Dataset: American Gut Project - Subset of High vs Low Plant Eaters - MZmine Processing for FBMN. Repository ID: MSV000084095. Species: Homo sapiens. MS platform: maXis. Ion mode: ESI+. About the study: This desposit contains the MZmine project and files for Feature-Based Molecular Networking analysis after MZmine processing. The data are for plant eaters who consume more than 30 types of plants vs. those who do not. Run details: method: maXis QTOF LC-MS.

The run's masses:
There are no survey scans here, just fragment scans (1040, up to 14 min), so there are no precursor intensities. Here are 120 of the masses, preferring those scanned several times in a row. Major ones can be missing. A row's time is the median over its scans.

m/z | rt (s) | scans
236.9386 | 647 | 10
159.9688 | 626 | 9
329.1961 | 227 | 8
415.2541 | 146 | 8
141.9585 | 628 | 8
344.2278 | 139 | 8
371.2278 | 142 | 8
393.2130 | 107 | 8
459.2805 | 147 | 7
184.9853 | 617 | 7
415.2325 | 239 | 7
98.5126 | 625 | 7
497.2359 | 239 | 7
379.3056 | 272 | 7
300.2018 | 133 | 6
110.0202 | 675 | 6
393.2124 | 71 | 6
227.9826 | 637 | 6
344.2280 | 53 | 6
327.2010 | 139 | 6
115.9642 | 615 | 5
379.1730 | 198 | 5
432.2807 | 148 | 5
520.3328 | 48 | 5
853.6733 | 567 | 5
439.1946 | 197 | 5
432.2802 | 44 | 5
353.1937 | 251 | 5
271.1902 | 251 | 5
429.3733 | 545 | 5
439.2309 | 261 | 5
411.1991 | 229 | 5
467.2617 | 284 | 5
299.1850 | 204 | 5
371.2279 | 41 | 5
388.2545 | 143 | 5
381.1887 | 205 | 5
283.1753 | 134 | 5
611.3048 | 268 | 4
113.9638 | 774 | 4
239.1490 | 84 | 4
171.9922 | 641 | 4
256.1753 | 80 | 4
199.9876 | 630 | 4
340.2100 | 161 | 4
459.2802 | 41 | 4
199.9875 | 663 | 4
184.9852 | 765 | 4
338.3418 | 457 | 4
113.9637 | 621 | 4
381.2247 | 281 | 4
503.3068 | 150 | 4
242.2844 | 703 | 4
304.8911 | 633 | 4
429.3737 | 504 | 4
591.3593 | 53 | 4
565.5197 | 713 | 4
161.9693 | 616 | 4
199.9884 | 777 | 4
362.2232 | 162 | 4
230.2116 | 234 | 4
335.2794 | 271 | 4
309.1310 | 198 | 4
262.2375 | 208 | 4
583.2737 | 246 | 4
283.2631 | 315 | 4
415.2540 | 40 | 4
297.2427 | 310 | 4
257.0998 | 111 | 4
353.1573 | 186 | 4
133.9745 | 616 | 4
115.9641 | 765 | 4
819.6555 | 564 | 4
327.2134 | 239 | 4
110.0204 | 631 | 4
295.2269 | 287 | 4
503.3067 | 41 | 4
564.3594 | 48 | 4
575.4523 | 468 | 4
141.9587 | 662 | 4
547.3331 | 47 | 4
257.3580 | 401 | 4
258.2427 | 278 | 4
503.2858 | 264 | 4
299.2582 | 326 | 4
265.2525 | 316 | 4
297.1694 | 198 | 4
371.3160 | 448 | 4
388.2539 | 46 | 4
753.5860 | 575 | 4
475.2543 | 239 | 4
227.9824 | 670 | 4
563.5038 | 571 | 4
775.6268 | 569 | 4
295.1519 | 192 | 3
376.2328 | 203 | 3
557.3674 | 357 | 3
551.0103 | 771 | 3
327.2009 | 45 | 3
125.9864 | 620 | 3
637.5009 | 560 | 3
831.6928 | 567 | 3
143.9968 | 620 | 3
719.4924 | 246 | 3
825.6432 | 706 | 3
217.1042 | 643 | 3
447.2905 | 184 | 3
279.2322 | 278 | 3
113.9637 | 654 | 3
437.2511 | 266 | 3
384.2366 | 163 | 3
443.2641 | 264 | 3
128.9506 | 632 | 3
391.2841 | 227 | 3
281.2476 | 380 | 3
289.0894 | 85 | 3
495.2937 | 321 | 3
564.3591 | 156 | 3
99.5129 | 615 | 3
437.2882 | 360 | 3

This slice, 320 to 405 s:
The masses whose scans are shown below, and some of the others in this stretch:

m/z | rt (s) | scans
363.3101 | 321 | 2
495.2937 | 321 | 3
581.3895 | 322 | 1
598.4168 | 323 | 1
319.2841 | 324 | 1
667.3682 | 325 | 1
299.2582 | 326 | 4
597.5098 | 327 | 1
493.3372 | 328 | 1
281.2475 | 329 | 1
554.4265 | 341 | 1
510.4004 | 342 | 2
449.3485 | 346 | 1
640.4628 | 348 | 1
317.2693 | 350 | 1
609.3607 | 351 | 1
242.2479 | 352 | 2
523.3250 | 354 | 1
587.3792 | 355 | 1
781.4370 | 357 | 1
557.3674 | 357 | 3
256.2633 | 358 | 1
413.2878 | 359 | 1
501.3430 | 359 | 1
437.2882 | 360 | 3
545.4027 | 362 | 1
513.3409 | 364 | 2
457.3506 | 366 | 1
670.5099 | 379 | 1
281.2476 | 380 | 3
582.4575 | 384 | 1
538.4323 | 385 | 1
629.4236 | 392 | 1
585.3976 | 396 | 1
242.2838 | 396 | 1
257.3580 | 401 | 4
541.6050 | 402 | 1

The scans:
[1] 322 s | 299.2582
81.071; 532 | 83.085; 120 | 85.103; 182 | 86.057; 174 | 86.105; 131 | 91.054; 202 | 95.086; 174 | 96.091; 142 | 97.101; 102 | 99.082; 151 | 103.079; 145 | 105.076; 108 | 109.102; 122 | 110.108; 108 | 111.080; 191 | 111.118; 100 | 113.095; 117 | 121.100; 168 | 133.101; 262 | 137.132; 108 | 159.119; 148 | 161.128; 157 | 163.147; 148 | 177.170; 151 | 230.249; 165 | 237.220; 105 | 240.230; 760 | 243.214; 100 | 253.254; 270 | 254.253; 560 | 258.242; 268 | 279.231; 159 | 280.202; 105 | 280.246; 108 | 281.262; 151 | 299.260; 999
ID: Fragments with one fitting formula: 137.132 C10H17+, 109.102 C8H13+, 97.101 C7H13+, 95.086 C7H11+, 91.054 C7H7+. Often a marker: 91.054 (benzyl or tropylium); isomers are possible. Formula: undetermined. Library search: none.

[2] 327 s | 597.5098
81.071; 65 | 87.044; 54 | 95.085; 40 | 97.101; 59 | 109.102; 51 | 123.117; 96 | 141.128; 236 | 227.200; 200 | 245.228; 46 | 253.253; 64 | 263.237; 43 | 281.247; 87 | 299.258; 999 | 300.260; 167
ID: Composition C36H69O6+; not identified further.
Peak assignments: 299.258 = C18H35O3+; 281.247 = C18H33O2+; 263.237 = C18H31O+; 253.253 = C17H33O+; 227.200 = C14H27O2+; 141.128 = C9H17O+; 123.117 = C9H15+; 109.102 = C8H13+; 97.101 = C7H13+; 95.085 = C7H11+; 87.044 = C4H7O2+; 81.071 = C6H9+

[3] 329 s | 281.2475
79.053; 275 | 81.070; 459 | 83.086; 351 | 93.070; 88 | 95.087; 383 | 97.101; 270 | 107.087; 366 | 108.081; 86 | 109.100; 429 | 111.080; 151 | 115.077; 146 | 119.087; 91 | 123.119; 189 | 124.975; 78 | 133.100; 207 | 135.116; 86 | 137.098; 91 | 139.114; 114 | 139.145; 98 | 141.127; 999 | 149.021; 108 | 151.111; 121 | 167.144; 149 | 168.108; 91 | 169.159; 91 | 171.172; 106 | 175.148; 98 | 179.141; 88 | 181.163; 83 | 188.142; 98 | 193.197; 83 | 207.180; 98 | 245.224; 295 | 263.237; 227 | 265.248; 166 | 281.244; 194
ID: Composition C18H33O2+; not identified further.
Peak assignments: 263.237 = C18H31O+ loss of H2O; 169.159 = C11H21O+ loss of C7H12O; 151.111 = C10H15O+ loss of C8H18O; 141.127 = C9H17O+ loss of C9H16O; 135.116 = C10H15+ loss of C8H18O2; 119.087 = C9H11+; 111.080 = C7H11O+ loss of C11H22O; 107.087 = C8H11+ loss of C10H22O2; 97.101 = C7H13+ loss of C11H20O2; 93.070 = C7H9+ loss of C11H24O2; 83.086 = C6H11+ loss of C12H22O2; 81.070 = C6H9+; 79.053 = C6H7+

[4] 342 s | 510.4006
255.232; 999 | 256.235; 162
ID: Tentatively CCCCCCCCCCCCCC(=O)OCCOCCOCCOCCOCCOCCO or a related isomer (C26H52O8, [M+NH4]+).
Peak assignments: 255.232 = C16H31O2+

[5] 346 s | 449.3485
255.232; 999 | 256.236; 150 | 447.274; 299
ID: Ion C24H49O7+, likely [M+H]+ of C24H48O7; structure open. Likely class: Fatty Acyls.
Peak assignments: 255.232 = C16H31O2+ loss of C8H18O5
Chance of each structure for C24H48O7 [M+H]+: CCCCCCCCCCCCCC(=O)OCCOCCOCCOCCOCCO: 0.46; other: 0.54

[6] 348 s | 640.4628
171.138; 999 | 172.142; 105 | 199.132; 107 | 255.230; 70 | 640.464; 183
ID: Ion C32H66NO11+, likely [M+NH4]+ of C32H62O11; structure open.
Peak assignments: 640.464 = precursor; 199.132 = C11H19O3+; 171.138 = C10H19O2+
Chance of each structure for C32H62O11 [M+NH4]+: CCCCCCCC(=O)OCCOCCOCCOCCOCCOCCOCCOCCOC(=O)CCCCCCC: 0.49; CCCCCCCC(=O)OCCOCCOCCOCCOCCOCCOCCOCCOC(=O)C(CC)CCCC: 0.05; other: 0.46

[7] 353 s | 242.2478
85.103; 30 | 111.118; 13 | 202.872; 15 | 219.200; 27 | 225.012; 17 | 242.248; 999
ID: Tentative composition C15H32NO+. A better scan would help confirm this.

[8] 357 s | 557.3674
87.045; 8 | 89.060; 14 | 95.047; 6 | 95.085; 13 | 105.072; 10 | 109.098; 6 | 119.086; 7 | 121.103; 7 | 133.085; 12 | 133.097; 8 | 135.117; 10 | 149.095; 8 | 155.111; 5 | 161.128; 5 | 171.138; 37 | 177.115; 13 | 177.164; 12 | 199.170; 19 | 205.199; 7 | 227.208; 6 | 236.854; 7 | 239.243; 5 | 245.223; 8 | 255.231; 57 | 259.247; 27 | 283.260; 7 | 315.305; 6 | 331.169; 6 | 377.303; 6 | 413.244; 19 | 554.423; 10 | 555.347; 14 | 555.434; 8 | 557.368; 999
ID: Composition C28H54NaO9+; not identified further. A better scan would help confirm this.

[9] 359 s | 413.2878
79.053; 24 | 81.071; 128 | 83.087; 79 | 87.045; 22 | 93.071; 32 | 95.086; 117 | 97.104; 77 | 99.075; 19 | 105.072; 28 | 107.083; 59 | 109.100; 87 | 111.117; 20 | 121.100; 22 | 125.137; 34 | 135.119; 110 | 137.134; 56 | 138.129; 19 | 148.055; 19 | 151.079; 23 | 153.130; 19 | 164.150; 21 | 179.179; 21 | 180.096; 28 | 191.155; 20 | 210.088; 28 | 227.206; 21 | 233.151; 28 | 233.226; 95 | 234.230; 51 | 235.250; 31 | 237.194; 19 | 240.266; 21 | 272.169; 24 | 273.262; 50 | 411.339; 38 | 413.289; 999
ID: Fragments with one fitting formula: 111.117 C8H15+, 95.086 C7H11+. Formula: undetermined. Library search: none.

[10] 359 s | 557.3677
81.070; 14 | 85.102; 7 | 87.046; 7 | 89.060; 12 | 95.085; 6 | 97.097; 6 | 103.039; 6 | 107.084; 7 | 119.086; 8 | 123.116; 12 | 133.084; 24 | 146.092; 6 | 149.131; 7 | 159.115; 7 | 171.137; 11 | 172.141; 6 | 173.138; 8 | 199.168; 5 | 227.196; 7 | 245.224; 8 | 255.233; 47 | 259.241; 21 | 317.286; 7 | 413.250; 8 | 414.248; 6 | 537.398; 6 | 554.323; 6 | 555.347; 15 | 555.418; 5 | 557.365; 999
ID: Tentatively CCCCCCCCCCCCCCCC(=O)OCCOCCOCCOCCOCCOCC(=O)O or a related isomer (C28H54O9, [M+Na]+). A better scan would help confirm this.
Peak assignments: 557.365 = precursor; 413.250 = C20H38NaO7+ loss of C8H16O2; 255.233 = C16H31O2+; 171.137 = C10H19O2+; 123.116 = C9H15+; 119.086 = C9H11+; 103.039 = C4H7O3+; 95.085 = C7H11+; 89.060 = C4H9O2+; 85.102 = C6H13+; 81.070 = C6H9+

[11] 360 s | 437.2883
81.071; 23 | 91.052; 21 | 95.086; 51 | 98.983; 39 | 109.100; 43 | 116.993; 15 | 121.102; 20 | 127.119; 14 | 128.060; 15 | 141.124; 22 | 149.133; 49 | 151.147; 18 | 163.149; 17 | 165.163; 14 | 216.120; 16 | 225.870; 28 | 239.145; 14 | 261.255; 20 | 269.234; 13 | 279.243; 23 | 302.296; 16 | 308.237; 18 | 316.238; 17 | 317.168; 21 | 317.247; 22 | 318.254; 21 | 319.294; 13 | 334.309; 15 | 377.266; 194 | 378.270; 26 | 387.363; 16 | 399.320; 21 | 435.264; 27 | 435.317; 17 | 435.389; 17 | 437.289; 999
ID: Tentative composition C23H42NaO6+. A better scan would help confirm this.
Peak assignments: 437.289 = precursor; 377.266 = C21H38NaO4+ loss of C2H4O2; 317.247 = C21H33O2+; 149.133 = C11H17+; 95.086 = C7H11+

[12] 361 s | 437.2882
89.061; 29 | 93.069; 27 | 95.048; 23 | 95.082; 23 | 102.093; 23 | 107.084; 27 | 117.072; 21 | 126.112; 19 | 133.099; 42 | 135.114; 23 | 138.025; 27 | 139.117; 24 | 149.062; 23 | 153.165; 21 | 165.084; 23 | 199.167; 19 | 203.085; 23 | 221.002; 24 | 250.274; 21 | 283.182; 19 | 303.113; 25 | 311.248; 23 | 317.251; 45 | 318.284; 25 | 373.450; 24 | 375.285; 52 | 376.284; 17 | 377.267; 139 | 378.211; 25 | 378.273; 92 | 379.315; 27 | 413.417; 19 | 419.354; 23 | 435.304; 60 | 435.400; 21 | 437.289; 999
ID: Tentative composition C23H42NaO6+. A better scan would help confirm this.

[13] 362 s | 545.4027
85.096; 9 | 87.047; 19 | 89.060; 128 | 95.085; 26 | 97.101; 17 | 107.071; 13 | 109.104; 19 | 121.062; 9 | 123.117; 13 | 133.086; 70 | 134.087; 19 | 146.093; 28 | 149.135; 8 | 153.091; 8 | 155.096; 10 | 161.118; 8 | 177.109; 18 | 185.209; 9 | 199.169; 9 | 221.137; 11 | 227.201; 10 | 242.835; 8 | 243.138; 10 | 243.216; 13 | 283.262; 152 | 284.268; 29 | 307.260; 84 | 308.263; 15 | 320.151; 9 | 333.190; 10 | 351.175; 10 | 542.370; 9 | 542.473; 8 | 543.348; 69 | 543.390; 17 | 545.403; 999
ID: Fragments with one fitting formula: 133.086 C6H13O3+, 123.117 C9H15+, 97.101 C7H13+, 95.085 C7H11+, 89.060 C4H9O2+. Often a marker: 133.086 (polyethylene glycol unit), 89.060 (polyethylene glycol unit); isomers are possible. Formula: undetermined. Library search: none.

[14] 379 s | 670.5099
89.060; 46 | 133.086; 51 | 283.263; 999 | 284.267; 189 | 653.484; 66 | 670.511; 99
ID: Ion C34H72NO11+, likely [M+NH4]+ of C34H68O11; structure open. Likely class: Fatty Acyls.
Peak assignments: 670.511 = precursor; 653.484 = C34H69O11+ loss of NH3; 283.263 = C18H35O2+; 133.086 = C6H13O3+; 89.060 = C4H9O2+
Chance of each structure for C34H68O11 [M+NH4]+: CCCCCCCCCCCCCCCC(=O)OCCOCCOCCOCCOCCOCCOCCOCCOCCO: 0.62; other: 0.38

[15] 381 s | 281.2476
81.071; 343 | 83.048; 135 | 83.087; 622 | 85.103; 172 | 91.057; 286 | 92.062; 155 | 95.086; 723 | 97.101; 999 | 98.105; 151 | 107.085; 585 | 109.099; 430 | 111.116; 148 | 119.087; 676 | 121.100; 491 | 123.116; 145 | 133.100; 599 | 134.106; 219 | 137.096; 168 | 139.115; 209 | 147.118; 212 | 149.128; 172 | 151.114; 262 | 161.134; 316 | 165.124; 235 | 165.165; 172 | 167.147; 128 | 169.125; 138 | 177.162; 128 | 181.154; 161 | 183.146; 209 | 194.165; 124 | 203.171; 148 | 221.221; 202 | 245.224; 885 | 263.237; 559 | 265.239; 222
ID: Composition C18H33O2+; not identified further. A better scan would help confirm this.

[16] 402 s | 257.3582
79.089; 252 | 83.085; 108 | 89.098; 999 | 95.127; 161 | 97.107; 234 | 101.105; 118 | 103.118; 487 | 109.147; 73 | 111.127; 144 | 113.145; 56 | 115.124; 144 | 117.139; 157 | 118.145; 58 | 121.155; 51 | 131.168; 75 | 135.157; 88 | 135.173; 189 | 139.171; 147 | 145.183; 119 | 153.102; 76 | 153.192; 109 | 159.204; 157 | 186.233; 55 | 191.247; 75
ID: Formula: undetermined. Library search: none.

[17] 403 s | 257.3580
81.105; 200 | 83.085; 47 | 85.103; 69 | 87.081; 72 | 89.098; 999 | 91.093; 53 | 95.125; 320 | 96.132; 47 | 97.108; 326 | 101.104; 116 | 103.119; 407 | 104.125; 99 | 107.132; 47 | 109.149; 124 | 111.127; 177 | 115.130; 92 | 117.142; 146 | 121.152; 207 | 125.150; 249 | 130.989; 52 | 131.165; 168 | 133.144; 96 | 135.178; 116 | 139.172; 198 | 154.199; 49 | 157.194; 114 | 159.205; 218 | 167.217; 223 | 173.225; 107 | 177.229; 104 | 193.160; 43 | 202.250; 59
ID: Formula: undetermined. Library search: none.

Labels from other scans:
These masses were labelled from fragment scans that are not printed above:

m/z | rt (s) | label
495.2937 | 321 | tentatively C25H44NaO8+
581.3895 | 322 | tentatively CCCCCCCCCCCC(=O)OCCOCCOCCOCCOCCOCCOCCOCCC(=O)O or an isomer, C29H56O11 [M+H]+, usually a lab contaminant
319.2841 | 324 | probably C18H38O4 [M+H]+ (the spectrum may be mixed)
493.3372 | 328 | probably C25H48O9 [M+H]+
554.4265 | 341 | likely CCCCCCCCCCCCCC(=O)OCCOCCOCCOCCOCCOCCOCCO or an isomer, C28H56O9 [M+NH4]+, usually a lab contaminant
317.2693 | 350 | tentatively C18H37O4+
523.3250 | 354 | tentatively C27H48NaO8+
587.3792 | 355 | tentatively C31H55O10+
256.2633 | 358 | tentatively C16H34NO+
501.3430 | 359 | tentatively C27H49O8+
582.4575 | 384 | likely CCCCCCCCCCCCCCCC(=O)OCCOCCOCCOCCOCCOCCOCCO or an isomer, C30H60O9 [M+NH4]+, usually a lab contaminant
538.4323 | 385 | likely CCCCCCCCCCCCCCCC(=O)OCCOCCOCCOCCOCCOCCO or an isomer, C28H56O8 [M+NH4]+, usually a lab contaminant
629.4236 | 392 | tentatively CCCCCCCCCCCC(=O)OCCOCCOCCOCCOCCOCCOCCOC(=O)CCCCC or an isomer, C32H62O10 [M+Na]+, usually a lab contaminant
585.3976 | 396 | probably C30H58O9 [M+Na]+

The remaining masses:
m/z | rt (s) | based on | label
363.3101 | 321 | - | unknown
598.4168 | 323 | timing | probably [M+NH4]+ of the molecule that gives 581.3895 (C29H56O11), usually a lab contaminant
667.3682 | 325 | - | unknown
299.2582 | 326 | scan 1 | unknown
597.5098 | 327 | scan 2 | C36H69O6+
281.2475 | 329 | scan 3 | C18H33O2+
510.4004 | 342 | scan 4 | tentatively CCCCCCCCCCCCCC(=O)OCCOCCOCCOCCOCCOCCO or an isomer, C26H52O8 [M+NH4]+, usually a lab contaminant
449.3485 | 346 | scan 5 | probably C24H48O7 [M+H]+
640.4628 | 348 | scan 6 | probably C32H62O11 [M+NH4]+
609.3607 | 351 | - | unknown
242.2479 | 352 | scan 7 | tentatively C15H32NO+
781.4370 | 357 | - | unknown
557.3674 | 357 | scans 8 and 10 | tentatively CCCCCCCCCCCCCCCC(=O)OCCOCCOCCOCCOCCOCC(=O)O or an isomer, C28H54O9 [M+Na]+, usually a lab contaminant
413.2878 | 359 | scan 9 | unknown
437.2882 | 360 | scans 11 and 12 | tentatively C23H42NaO6+
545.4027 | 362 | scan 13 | unknown
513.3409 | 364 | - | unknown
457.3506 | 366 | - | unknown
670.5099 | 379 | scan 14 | probably C34H68O11 [M+NH4]+
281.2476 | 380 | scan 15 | probably C18H33O2+
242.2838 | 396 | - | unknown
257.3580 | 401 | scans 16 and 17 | unknown
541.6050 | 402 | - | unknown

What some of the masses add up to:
- At 322 s, 2 masses probably come from one molecule, tentatively CCCCCCCCCCCC(=O)OCCOCCOCCOCCOCCOCCOCCOCCC(=O)O or an isomer (C29H56O11), usually a lab contaminant: 581.3895 [M+H]+ and 598.4168 [M+NH4]+.